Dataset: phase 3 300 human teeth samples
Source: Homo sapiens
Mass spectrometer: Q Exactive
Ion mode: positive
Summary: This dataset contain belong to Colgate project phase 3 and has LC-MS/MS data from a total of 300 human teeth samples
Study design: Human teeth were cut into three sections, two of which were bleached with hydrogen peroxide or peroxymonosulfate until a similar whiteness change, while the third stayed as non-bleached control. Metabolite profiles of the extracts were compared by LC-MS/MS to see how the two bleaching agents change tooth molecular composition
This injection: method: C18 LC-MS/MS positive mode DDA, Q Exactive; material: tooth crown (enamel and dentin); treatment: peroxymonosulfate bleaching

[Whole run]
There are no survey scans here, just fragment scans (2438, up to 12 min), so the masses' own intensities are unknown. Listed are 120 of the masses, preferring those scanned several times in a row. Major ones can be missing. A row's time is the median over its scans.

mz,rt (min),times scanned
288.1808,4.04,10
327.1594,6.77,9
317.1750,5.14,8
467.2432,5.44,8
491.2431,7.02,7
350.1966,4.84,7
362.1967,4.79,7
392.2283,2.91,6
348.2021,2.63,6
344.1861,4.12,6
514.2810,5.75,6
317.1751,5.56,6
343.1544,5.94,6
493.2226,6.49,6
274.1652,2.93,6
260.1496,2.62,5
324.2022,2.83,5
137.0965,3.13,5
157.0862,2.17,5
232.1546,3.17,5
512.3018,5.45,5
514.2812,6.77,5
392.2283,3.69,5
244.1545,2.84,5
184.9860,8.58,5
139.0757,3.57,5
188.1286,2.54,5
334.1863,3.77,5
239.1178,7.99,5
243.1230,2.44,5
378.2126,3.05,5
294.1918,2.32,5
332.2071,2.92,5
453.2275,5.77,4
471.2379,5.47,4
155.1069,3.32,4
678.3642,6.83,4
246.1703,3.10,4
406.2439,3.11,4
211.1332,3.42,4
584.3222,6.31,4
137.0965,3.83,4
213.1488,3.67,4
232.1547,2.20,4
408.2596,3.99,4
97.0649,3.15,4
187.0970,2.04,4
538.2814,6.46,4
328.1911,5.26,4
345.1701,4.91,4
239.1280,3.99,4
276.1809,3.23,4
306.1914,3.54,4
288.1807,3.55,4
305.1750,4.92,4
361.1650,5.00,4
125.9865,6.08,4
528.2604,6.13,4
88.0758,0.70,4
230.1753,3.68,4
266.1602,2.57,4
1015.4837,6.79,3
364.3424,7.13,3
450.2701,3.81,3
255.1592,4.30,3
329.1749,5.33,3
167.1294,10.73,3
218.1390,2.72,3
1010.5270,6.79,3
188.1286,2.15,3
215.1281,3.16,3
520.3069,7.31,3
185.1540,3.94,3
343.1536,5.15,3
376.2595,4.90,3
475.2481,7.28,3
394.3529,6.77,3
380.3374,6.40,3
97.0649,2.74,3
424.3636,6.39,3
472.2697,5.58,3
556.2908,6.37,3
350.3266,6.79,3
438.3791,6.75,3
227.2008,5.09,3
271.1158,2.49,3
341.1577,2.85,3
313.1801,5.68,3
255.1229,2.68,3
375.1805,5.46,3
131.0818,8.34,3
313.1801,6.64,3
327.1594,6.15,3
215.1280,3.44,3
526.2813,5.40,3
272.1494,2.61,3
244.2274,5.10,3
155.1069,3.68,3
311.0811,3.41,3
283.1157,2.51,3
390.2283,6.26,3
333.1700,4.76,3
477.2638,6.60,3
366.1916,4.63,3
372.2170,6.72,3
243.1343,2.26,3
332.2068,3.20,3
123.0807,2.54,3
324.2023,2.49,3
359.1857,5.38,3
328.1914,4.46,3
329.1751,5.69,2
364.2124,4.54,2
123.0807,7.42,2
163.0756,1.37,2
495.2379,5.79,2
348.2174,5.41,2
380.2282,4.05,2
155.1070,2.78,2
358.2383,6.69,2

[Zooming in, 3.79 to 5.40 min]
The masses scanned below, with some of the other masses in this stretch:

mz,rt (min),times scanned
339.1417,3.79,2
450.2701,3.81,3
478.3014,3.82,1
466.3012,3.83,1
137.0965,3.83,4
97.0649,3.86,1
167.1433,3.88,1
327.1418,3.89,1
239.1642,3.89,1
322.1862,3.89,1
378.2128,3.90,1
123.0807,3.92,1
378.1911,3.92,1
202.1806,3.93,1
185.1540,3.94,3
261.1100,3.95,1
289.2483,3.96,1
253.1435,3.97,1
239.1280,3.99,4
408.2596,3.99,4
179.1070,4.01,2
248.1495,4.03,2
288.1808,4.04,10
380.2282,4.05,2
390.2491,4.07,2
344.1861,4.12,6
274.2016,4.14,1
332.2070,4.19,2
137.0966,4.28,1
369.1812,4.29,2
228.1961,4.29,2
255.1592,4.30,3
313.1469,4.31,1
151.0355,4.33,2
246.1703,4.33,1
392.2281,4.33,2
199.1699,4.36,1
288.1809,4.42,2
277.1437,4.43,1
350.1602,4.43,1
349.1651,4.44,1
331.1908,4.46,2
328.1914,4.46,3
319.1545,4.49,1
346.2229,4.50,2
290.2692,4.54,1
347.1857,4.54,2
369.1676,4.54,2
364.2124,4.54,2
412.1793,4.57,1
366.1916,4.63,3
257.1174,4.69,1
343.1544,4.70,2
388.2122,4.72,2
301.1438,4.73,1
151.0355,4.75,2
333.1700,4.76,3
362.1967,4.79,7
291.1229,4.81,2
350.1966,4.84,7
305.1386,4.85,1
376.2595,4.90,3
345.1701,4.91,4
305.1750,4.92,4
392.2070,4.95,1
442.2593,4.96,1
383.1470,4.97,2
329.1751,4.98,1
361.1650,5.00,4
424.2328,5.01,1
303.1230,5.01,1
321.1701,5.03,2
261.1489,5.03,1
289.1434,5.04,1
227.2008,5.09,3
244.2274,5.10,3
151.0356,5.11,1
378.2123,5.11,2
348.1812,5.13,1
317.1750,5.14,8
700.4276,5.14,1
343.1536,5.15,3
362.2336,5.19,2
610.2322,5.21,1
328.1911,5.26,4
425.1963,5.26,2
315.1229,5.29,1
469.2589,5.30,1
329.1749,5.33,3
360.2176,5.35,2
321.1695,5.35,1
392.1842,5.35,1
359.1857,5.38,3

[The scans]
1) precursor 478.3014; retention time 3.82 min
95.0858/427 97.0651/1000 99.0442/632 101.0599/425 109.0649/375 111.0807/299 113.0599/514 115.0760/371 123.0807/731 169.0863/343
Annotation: C23H44NO9+; most likely C23H40O9 as [M+NH4]+. No structure assigned.
Peak assignments:
- 169.0863 C9H13O3+
- 115.0760 C6H11O2+
- 113.0599 C6H9O2+
- 111.0807 C7H11O+
- 109.0649 C7H9O+
- 101.0599 C5H9O2+
- 99.0442 C5H7O2+
- 97.0651 C6H9O+
- 95.0858 C7H11+

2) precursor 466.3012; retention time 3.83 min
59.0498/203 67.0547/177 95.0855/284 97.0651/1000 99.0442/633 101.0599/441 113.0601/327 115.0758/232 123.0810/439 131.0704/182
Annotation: C22H44NO9+; most likely C22H40O9 as [M+NH4]+. No structure assigned.
Peak assignments:
- 131.0704 C6H11O3+
- 115.0758 C6H11O2+
- 113.0601 C6H9O2+
- 101.0599 C5H9O2+
- 99.0442 C5H7O2+
- 97.0651 C6H9O+
- 95.0855 C7H11+
- 67.0547 C5H7+
- 59.0498 C3H7O+

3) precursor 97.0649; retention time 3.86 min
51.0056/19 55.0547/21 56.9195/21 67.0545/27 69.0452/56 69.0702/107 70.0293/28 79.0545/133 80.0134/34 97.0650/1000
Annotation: C6H9O+; most likely C6H8O as [M+H]+. No structure assigned. A better scan would help confirm this.
Candidates for C6H8O [M+H]+, with the chance of each:
- 2-cyclohexen-1-one, O=C1C=CCCC1 (30%)
- 3-methyl-2-cyclopenten-1-one, CC1=CC(=O)CC1 (7%)
- cyclopentene-1-carbaldehyde, O=CC1=CCCC1 (5%)
- CC1=CCCC1=O (5%)
- something else (53%)
Peak assignments:
- 97.0650 precursor
- 79.0545 C6H7+ loss of H2O
- 69.0702 C5H9+ loss of CO
- 67.0545 C5H7+ loss of CH2O
- 55.0547 C4H7+ loss of C2H2O

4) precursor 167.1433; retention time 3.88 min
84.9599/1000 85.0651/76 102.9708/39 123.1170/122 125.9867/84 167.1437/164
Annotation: C11H19O+; most likely C11H18O as [M+H]+. No structure assigned. Much of the strong signal is not assigned to this ion.

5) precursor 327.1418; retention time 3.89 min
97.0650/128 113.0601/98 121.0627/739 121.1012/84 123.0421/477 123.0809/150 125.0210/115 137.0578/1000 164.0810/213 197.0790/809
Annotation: C14H24NaO7+; most likely C14H24O7 as [M+Na]+. No structure assigned.
Peak assignments:
- 197.0790 C8H14NaO4+
- 137.0578 C6H10NaO2+
- 125.0210 C4H6NaO3+
- 123.0421 C5H8NaO2+
- 121.1012 C9H13+
- 121.0627 C6H10NaO+
- 113.0601 C6H9O2+
- 97.0650 C6H9O+

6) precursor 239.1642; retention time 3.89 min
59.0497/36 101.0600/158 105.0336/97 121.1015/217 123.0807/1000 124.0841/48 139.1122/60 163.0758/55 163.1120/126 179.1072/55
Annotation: C14H23O3+; most likely C14H22O3 as [M+H]+. No structure assigned.
Peak assignments:
- 179.1072 C11H15O2+ loss of C3H8O
- 163.1120 C11H15O+ loss of C3H8O2
- 139.1122 C9H15O+
- 121.1015 C9H13+
- 105.0336 C7H5O+
- 101.0600 C5H9O2+

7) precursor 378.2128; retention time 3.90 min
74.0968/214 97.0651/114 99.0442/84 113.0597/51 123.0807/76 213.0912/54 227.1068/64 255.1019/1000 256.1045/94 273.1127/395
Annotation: Best ion formula, uncertain: C17H32NO8+. A better scan would help confirm this. Much of the strong signal is not assigned to this ion.

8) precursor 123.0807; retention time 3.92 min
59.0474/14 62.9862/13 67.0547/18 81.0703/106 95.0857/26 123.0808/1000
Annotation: C8H11O+; most likely C8H10O as [M+H]+. No structure assigned.
Peak assignments:
- 95.0857 C7H11+ loss of CO
- 81.0703 C6H9+ loss of C2H2O
- 67.0547 C5H7+ loss of C3H4O

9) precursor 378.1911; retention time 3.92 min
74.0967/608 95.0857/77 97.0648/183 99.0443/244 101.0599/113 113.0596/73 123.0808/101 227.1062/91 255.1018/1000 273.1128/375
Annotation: Best ion formula, uncertain: C20H28NO6+.
Peak assignments:
- 273.1128 C16H17O4+
- 113.0596 C6H9O2+
- 101.0599 C5H9O2+
- 99.0443 C5H7O2+
- 97.0648 C6H9O+
- 95.0857 C7H11+

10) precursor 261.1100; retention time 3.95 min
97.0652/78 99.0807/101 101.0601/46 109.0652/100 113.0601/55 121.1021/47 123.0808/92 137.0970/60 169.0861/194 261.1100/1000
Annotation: C13H18NaO4+; most likely C13H18O4 as [M+Na]+. No structure assigned. A better scan would help confirm this.
Peak assignments:
- 261.1100 precursor
- 169.0861 C9H13O3+ loss of C4H5NaO
- 137.0970 C9H13O+
- 121.1021 C9H13+
- 113.0601 C6H9O2+
- 109.0652 C7H9O+
- 101.0601 C5H9O2+
- 99.0807 C6H11O+
- 97.0652 C6H9O+

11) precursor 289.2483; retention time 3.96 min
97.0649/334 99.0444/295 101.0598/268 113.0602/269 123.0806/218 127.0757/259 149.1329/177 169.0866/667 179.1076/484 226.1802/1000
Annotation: By mass alone: 101.0598 C5H9O2+, 97.0649 C6H9O+. No formula scored well. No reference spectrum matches.

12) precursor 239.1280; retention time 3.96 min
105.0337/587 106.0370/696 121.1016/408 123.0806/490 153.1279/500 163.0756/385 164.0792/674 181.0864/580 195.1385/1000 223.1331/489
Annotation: Appears at about the same time as scan 10, and the two masses fit one molecule, C13H18O4, as [M+Na]+ there and [M+H]+ here. The ion is then C13H19O4+.
Peak assignments:
- 195.1385 C12H19O2+ loss of CO2
- 181.0864 C10H13O3+ loss of C3H6O
- 163.0756 C10H11O2+ loss of C3H8O2
- 153.1279 C10H17O+ loss of C3H2O3
- 121.1016 C9H13+
- 105.0337 C7H5O+

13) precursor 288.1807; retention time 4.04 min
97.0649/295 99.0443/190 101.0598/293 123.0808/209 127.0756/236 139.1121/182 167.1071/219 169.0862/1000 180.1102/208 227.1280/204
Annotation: C14H26NO5+; most likely C14H22O5 as [M+NH4]+. No structure assigned.
Peak assignments:
- 227.1280 C12H19O4+ loss of C2H7NO
- 169.0862 C9H13O3+
- 167.1071 C10H15O2+
- 139.1121 C9H15O+
- 127.0756 C7H11O2+
- 101.0598 C5H9O2+
- 99.0443 C5H7O2+
- 97.0649 C6H9O+

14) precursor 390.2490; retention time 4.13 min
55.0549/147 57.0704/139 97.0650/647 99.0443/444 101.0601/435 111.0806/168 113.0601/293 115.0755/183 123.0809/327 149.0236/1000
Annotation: Best ion formula, uncertain: C19H36NO7+. A better scan would help confirm this.
Peak assignments:
- 149.0236 C8H5O3+
- 115.0755 C6H11O2+
- 113.0601 C6H9O2+
- 111.0806 C7H11O+
- 101.0601 C5H9O2+
- 99.0443 C5H7O2+
- 97.0650 C6H9O+
- 57.0704 C4H9+
- 55.0549 C4H7+

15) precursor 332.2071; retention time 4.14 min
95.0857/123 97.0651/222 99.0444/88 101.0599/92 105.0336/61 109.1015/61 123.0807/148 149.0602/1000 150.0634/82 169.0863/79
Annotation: C16H30NO6+; most likely C16H26O6 as [M+NH4]+. No structure assigned. A better scan would help confirm this.
Peak assignments:
- 169.0863 C9H13O3+
- 149.0602 C9H9O2+
- 109.1015 C8H13+
- 105.0336 C7H5O+
- 101.0599 C5H9O2+
- 99.0444 C5H7O2+
- 97.0651 C6H9O+
- 95.0857 C7H11+

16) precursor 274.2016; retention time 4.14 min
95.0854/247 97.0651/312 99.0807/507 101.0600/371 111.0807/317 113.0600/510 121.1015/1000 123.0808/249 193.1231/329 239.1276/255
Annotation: C14H28NO4+; most likely C14H24O4 as [M+NH4]+. No structure assigned.
Peak assignments:
- 193.1231 C12H17O2+
- 121.1015 C9H13+
- 113.0600 C6H9O2+
- 111.0807 C7H11O+
- 101.0600 C5H9O2+
- 99.0807 C6H11O+
- 97.0651 C6H9O+
- 95.0854 C7H11+

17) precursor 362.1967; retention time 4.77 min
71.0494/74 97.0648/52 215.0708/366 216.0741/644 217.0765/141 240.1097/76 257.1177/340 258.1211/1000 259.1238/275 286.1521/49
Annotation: Composition C20H28NO5+; not identified further. A better scan would help confirm this. Much of the strong signal is not assigned to this ion.

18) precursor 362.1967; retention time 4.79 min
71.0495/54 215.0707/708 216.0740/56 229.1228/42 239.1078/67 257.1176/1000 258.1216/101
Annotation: C20H28NO5+; most likely C20H24O5 as [M+NH4]+. No structure assigned.
Candidates for C20H24O5 [M+NH4]+, with the chance of each:
- CC(C)=CCC(OC(=O)C(C)C)c1coc(-c2cc(O)ccc2O)c1 (10%)
- something else (90%)
Peak assignments:
- 257.1176 C16H17O3+
- 229.1228 C15H17O2+
- 215.0707 C13H11O3+
- 71.0495 C4H7O+

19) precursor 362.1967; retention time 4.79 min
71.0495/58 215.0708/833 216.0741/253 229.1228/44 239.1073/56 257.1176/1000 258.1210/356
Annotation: C20H28NO5+; most likely C20H24O5 as [M+NH4]+. No structure assigned.
Candidates for C20H24O5 [M+NH4]+, with the chance of each:
- CC(C)=CCC(OC(=O)C(C)C)c1coc(-c2cc(O)ccc2O)c1 (10%)
- something else (90%)
Peak assignments:
- 257.1176 C16H17O3+
- 229.1228 C15H17O2+
- 215.0708 C13H11O3+
- 71.0495 C4H7O+

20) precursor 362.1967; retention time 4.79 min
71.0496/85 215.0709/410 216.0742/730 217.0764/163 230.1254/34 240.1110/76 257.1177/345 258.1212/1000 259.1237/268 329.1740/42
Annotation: Composition C20H28NO5+; not identified further. A better scan would help confirm this. Much of the strong signal is not assigned to this ion.

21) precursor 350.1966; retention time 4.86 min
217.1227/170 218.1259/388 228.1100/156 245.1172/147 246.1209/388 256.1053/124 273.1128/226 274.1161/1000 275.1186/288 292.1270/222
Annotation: Best ion formula, uncertain: C19H28NO5+. Much of the strong signal is not assigned to this ion.

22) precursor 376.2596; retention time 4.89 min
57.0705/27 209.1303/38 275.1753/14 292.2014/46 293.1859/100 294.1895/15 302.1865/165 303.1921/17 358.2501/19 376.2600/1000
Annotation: Likely CC(C)(C)C(=O)Nc1cc(NC(=O)C(C)(C)C)cc(NC(=O)C(C)(C)C)c1 (C21H33N3O3, [M+H]+). Likely class: Benzene and substituted derivatives.
Candidates for C21H33N3O3 [M+H]+, with the chance of each:
- CC(C)(C)C(=O)Nc1cc(NC(=O)C(C)(C)C)cc(NC(=O)C(C)(C)C)c1 (76%)
- something else (24%)
Peak assignments:
- 376.2600 precursor
- 358.2501 C21H32N3O2+ loss of H2O
- 302.1865 C17H24N3O2+ loss of C4H10O
- 293.1859 C16H25N2O3+ loss of C5H9N
- 275.1753 C16H23N2O2+
- 57.0705 C4H9+

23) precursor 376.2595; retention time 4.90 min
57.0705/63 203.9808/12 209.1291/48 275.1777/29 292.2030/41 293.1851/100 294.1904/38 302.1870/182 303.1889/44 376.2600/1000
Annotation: Likely CC(C)(C)C(=O)Nc1cc(NC(=O)C(C)(C)C)cc(NC(=O)C(C)(C)C)c1 (C21H33N3O3, [M+H]+). Likely class: Benzene and substituted derivatives.
Candidates for C21H33N3O3 [M+H]+, with the chance of each:
- CC(C)(C)C(=O)Nc1cc(NC(=O)C(C)(C)C)cc(NC(=O)C(C)(C)C)c1 (76%)
- something else (24%)
Peak assignments:
- 376.2600 precursor
- 302.1870 C17H24N3O2+ loss of C4H10O
- 292.2030 C16H26N3O2+ loss of C5H8O
- 209.1291 C11H17N2O2+
- 57.0705 C4H9+

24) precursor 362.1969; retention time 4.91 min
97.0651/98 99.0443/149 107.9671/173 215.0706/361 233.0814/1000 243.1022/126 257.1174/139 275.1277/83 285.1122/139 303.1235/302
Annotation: C20H28NO5+; most likely C20H24O5 as [M+NH4]+. No structure assigned.
Peak assignments:
- 303.1235 C17H19O5+ loss of C3H9N
- 285.1122 C17H17O4+
- 275.1277 C16H19O4+ loss of C4H9NO
- 257.1174 C16H17O3+
- 243.1022 C15H15O3+
- 233.0814 C13H13O4+
- 215.0706 C13H11O3+
- 99.0443 C5H7O2+
- 97.0651 C6H9O+

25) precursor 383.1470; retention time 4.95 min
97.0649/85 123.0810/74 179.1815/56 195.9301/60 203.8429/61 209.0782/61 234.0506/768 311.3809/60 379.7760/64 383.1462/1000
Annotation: Best ion formula, uncertain: C20H24NaO6+.
Candidates for C20H24O6 [M+Na]+, with the chance of each:
- CCOC(=O)C1C(=O)C=C(C)C(C(=O)OCC)C1c1ccc(OC)cc1 (21%)
- something else (79%)
Peak assignments:
- 383.1462 precursor
- 234.0506 C10H11NaO5+•
- 209.0782 C9H14NaO4+
- 97.0649 C6H9O+

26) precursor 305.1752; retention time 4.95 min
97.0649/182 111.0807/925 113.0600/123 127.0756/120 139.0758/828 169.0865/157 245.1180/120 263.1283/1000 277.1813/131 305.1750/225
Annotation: Best ion formula, uncertain: C18H25O4+.
Peak assignments:
- 305.1750 precursor
- 277.1813 C17H25O3+ loss of CO
- 263.1283 C15H19O4+ loss of C3H6
- 245.1180 C15H17O3+ loss of C3H8O
- 169.0865 C9H13O3+
- 139.0758 C8H11O2+
- 127.0756 C7H11O2+
- 113.0600 C6H9O2+
- 111.0807 C7H11O+
- 97.0649 C6H9O+

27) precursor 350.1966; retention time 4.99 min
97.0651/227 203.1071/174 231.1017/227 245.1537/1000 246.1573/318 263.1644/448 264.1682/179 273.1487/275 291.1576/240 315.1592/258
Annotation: C19H28NO5+; most likely C19H24O5 as [M+NH4]+. No structure assigned.
Peak assignments:
- 315.1592 C19H23O4+ loss of H2O + NH3
- 273.1487 C17H21O3+ loss of C2H7NO2
- 263.1644 C16H23O3+ loss of C3H5NO2
- 245.1537 C16H21O2+
- 231.1017 C14H15O3+
- 203.1071 C13H15O2+
- 97.0651 C6H9O+

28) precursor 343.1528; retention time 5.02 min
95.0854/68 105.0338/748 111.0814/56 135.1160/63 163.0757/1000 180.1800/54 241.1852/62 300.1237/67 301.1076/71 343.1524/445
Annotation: Tentatively Di(propylene glycol) dibenzoate, CC(COCC(C)OC(=O)c1ccccc1)OC(=O)c1ccccc1 (C20H22O5, [M+H]+). Likely class: Benzene and substituted derivatives.
Candidates for C20H22O5 [M+H]+, with the chance of each:
- Di(propylene glycol) dibenzoate, CC(COCC(C)OC(=O)c1ccccc1)OC(=O)c1ccccc1 (51%)
- 2-(2-benzoyloxypropoxy)propyl benzoate, CC(COC(=O)c1ccccc1)OCC(C)OC(=O)c1ccccc1 (22%)
- 3-(3-benzoyloxypropoxy)propyl benzoate, O=C(OCCCOCCCOC(=O)c1ccccc1)c1ccccc1 (12%)
- 2-(1-benzoyloxypropan-2-yloxy)propyl benzoate, CC(COC(=O)c1ccccc1)OC(C)COC(=O)c1ccccc1 (6%)
- something else (9%)
Peak assignments:
- 343.1524 precursor
- 301.1076 C17H17O5+ loss of C3H6
- 163.0757 C10H11O2+
- 111.0814 C7H11O+
- 105.0338 C7H5O+
- 95.0854 C7H11+

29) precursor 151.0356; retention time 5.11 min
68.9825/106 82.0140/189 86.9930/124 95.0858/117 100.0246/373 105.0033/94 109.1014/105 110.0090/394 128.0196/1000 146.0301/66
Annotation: Likely magnesium adduct ion: MgC5H7N2O2+.

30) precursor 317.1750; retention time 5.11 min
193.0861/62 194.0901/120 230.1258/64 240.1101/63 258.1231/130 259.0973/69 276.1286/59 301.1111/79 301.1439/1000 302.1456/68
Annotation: C19H25O4+; most likely C19H24O4 as [M+H]+. No structure assigned. A better scan would help confirm this.
Candidates for C19H24O4 [M+H]+, with the chance of each:
- CC1CCCC2(C)C1=C(O)C(=O)c1cc(C(C)C)c(O)c(O)c12 (11%)
- something else (89%)
Peak assignments:
- 301.1439 C18H21O4+ loss of CH4
- 259.0973 C15H15O4+ loss of C4H10
- 193.0861 C11H13O3+

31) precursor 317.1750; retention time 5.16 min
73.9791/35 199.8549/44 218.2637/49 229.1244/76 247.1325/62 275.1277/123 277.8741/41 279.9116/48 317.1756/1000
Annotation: Composition C19H25O4+; not identified further. A better scan would help confirm this.

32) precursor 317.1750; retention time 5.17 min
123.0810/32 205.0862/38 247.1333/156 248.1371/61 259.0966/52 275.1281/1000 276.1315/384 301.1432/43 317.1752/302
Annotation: C19H25O4+; most likely C19H24O4 as [M+H]+. No structure assigned.
Peak assignments:
- 317.1752 precursor
- 275.1281 C16H19O4+ loss of C3H6
- 259.0966 C15H15O4+ loss of C4H10
- 247.1333 C15H19O3+ loss of C4H6O

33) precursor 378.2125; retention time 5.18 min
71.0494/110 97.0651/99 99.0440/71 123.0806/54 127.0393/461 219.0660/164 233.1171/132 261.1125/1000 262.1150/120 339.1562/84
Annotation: C17H32NO8+; most likely C17H28O8 as [M+NH4]+. No structure assigned. A better scan would help confirm this.
Candidates for C17H28O8 [M+NH4]+, with the chance of each:
- C(OCC(COCC1CO1)(COCC1CO1)COCC1CO1)C1CO1 (21%)
- CC=COOCC(COOC=CC)(COOC=CC)COOC=CC (in silico) (3%)
- O=CCCOCC(COCCC=O)(COCCC=O)COCCC=O (3%)
- something else (73%)
Peak assignments:
- 261.1125 C15H17O4+
- 233.1171 C14H17O3+
- 127.0393 C6H7O3+
- 99.0440 C5H7O2+
- 97.0651 C6H9O+
- 71.0494 C4H7O+

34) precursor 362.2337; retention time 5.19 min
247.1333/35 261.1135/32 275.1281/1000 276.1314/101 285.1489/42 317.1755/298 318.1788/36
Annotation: Losses from the precursor: C2H7N to 317.1755. Ranked ion formulas (unconfirmed): C21H32NO4+, score 0.58. Assuming C21H32NO4+: assigned product ions: 317.1755 C19H25O4+, 285.1489 C18H21O3+, 275.1281 C16H19O4+. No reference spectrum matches.

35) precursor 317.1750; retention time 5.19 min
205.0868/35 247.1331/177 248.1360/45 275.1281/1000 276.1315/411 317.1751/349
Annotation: C19H25O4+; most likely C19H24O4 as [M+H]+. No structure assigned.
Peak assignments:
- 317.1751 precursor
- 275.1281 C16H19O4+ loss of C3H6
- 247.1331 C15H19O3+ loss of C4H6O

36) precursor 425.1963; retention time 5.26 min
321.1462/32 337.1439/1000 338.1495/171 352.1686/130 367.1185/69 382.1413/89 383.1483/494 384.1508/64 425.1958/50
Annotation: Best ion formula, uncertain: C25H29O6+.
Peak assignments:
- 425.1958 precursor
- 367.1185 C21H19O6+ loss of C4H10
- 352.1686 C22H24O4+•
- 337.1439 C21H21O4+ loss of C4H8O2

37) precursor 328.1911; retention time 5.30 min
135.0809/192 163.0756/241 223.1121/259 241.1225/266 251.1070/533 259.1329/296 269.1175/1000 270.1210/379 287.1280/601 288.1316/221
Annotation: Best ion formula, uncertain: C20H26NO3+.
Peak assignments:
- 269.1175 C17H17O3+ loss of C3H9N
- 259.1329 C16H19O3+ loss of C4H7N
- 251.1070 C17H15O2+
- 241.1225 C16H17O2+ loss of C4H9NO
- 223.1121 C16H15O+
- 163.0756 C10H11O2+
- 135.0809 C9H11O+

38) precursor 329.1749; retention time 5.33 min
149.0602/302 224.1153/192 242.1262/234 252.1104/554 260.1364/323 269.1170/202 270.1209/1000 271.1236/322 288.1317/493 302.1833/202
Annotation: Best ion formula, uncertain: C20H25O4+. Much of the strong signal is not assigned to this ion.

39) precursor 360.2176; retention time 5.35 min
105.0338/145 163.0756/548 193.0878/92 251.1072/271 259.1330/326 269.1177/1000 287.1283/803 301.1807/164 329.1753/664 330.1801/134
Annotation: Best ion formula, uncertain: C21H30NO4+. This ion alone may not settle the call.
Peak assignments:
- 329.1753 C20H25O4+ loss of CH5N
- 301.1807 C19H25O3+ loss of C2H5NO
- 287.1283 C17H19O4+ loss of C4H11N
- 259.1330 C16H19O3+
- 163.0756 C10H11O2+
- 105.0338 C7H5O+

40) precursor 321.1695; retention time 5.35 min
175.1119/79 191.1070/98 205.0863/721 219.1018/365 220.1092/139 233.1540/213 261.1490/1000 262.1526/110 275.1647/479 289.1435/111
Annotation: C18H25O5+; most likely C18H24O5 as [M+H]+. No structure assigned.
Peak assignments:
- 289.1435 C17H21O4+ loss of CH4O
- 275.1647 C17H23O3+ loss of CH2O2
- 261.1490 C16H21O3+ loss of C2H4O2
- 233.1540 C15H21O2+ loss of C3H4O3
- 220.1092 C13H16O3+•
- 219.1018 C13H15O3+
- 205.0863 C12H13O3+
- 191.1070 C12H15O2+
- 175.1119 C12H15O+

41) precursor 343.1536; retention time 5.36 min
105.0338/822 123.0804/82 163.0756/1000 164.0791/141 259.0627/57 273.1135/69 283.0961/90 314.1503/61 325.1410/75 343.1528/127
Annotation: Tentatively Di(propylene glycol) dibenzoate, CC(COCC(C)OC(=O)c1ccccc1)OC(=O)c1ccccc1 (C20H22O5, [M+H]+). Likely class: Benzene and substituted derivatives.
Candidates for C20H22O5 [M+H]+, with the chance of each:
- Di(propylene glycol) dibenzoate, CC(COCC(C)OC(=O)c1ccccc1)OC(=O)c1ccccc1 (59%)
- 2-(2-benzoyloxypropoxy)propyl benzoate, CC(COC(=O)c1ccccc1)OCC(C)OC(=O)c1ccccc1 (11%)
- 3-(3-benzoyloxypropoxy)propyl benzoate, O=C(OCCCOCCCOC(=O)c1ccccc1)c1ccccc1 (10%)
- 2-(1-benzoyloxypropan-2-yloxy)propyl benzoate, CC(COC(=O)c1ccccc1)OC(C)COC(=O)c1ccccc1 (9%)
- something else (11%)
Peak assignments:
- 343.1528 precursor
- 273.1135 C16H17O4+ loss of C4H6O
- 163.0756 C10H11O2+
- 105.0338 C7H5O+

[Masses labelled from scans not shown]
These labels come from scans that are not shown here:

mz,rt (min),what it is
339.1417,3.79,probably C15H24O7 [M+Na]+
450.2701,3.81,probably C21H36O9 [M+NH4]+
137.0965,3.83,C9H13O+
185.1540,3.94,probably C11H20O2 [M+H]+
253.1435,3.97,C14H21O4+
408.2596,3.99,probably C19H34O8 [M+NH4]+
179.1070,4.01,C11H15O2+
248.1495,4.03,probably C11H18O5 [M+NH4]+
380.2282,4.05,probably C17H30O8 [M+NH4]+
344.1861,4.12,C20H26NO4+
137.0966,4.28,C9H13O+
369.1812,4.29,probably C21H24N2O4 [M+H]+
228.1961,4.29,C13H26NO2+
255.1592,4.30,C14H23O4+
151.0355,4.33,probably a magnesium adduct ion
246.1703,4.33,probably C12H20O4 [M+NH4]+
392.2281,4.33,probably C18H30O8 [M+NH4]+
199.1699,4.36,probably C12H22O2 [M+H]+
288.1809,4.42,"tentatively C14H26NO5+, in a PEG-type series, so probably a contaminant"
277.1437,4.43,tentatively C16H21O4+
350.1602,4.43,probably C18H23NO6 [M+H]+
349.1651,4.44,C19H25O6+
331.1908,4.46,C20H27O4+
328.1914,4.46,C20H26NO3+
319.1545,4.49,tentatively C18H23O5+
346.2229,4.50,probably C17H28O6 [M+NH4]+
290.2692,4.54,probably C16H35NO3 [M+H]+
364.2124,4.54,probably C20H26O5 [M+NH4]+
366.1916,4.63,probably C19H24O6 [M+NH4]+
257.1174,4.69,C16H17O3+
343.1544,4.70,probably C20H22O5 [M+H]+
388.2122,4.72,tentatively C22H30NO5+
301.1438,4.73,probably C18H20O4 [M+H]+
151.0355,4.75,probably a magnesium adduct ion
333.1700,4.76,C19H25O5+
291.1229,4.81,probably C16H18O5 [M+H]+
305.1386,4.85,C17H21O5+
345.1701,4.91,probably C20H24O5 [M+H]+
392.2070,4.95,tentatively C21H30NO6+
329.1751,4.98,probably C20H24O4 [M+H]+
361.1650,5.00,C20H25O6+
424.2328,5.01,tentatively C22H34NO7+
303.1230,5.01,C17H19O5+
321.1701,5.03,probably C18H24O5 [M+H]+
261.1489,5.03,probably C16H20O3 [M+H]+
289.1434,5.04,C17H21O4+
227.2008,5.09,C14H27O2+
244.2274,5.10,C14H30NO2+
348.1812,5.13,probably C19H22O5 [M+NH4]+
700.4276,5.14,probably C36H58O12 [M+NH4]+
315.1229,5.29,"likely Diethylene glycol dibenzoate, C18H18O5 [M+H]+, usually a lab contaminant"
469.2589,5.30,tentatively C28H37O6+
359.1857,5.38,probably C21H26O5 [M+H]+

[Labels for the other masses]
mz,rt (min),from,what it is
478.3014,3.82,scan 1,probably C23H40O9 [M+NH4]+
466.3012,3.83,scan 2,probably C22H40O9 [M+NH4]+
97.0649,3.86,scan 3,probably C6H8O [M+H]+
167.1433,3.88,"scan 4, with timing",probably [M+H-H2O]+ of the molecule that gives 185.1540 (C11H20O2)
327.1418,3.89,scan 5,probably C14H24O7 [M+Na]+
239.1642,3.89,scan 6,probably C14H22O3 [M+H]+
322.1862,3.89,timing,probably [M+NH4]+ of the molecule that gives 327.1418 (C14H24O7)
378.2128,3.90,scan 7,tentatively C17H32NO8+ (the spectrum may be mixed)
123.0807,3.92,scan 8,probably C8H10O [M+H]+
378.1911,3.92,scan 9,tentatively C20H28NO6+
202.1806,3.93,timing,probably [M+NH4]+ of the molecule that gives 185.1540 (C11H20O2)
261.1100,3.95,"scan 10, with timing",probably [M+Na]+ of the molecule that gives 239.1280 (C13H18O4)
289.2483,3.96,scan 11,unassigned
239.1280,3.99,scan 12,probably C13H18O4 [M+H]+
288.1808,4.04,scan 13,"probably C14H22O5 [M+NH4]+, in a PEG-type series, so probably a contaminant"
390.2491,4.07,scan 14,tentatively C19H36NO7+
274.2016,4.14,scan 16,probably C14H24O4 [M+NH4]+
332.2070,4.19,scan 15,"probably C16H26O6 [M+NH4]+, in a PEG-type series, so probably a contaminant"
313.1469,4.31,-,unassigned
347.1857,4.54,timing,probably [M+H]+ of the molecule that gives 364.2124 (C20H26O5)
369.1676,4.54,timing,probably [M+Na]+ of the molecule that gives 364.2124 (C20H26O5)
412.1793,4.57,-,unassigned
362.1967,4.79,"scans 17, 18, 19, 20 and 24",probably C20H24O5 [M+NH4]+
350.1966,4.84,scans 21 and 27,probably C19H24O5 [M+NH4]+
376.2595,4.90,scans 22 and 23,"likely CC(C)(C)C(=O)Nc1cc(NC(=O)C(C)(C)C)cc(NC(=O)C(C)(C)C)c1, C21H33N3O3 [M+H]+, usually a lab contaminant"
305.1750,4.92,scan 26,tentatively C18H25O4+
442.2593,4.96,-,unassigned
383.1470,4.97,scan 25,tentatively C20H24NaO6+
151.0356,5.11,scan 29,probably a magnesium adduct ion
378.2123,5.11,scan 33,probably C17H28O8 [M+NH4]+
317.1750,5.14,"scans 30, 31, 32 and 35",probably C19H24O4 [M+H]+
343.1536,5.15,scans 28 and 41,"tentatively Di(propylene glycol) dibenzoate, C20H22O5 [M+H]+, usually a lab contaminant"
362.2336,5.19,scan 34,unassigned
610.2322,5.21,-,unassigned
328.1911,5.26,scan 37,tentatively C20H26NO3+
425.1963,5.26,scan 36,tentatively C25H29O6+
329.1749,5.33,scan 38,tentatively C20H25O4+ (the spectrum may be mixed)
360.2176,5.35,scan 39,tentatively C21H30NO4+
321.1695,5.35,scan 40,probably C18H24O5 [M+H]+
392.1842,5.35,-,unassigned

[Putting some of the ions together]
- At 3.89 min, 2 masses probably come from one molecule, C14H24O7: 327.1418 [M+Na]+ and 322.1862 [M+NH4]+.
- At 3.94 min, 3 masses probably come from one molecule, C11H20O2: 185.1540 [M+H]+, 202.1806 [M+NH4]+ and 167.1433 [M+H-H2O]+.
- At 3.99 min, 2 masses probably come from one molecule, C13H18O4: 239.1280 [M+H]+ and 261.1100 [M+Na]+.
- At 4.54 min, 3 masses probably come from one molecule, C20H26O5: 364.2124 [M+NH4]+, 347.1857 [M+H]+ and 369.1676 [M+Na]+.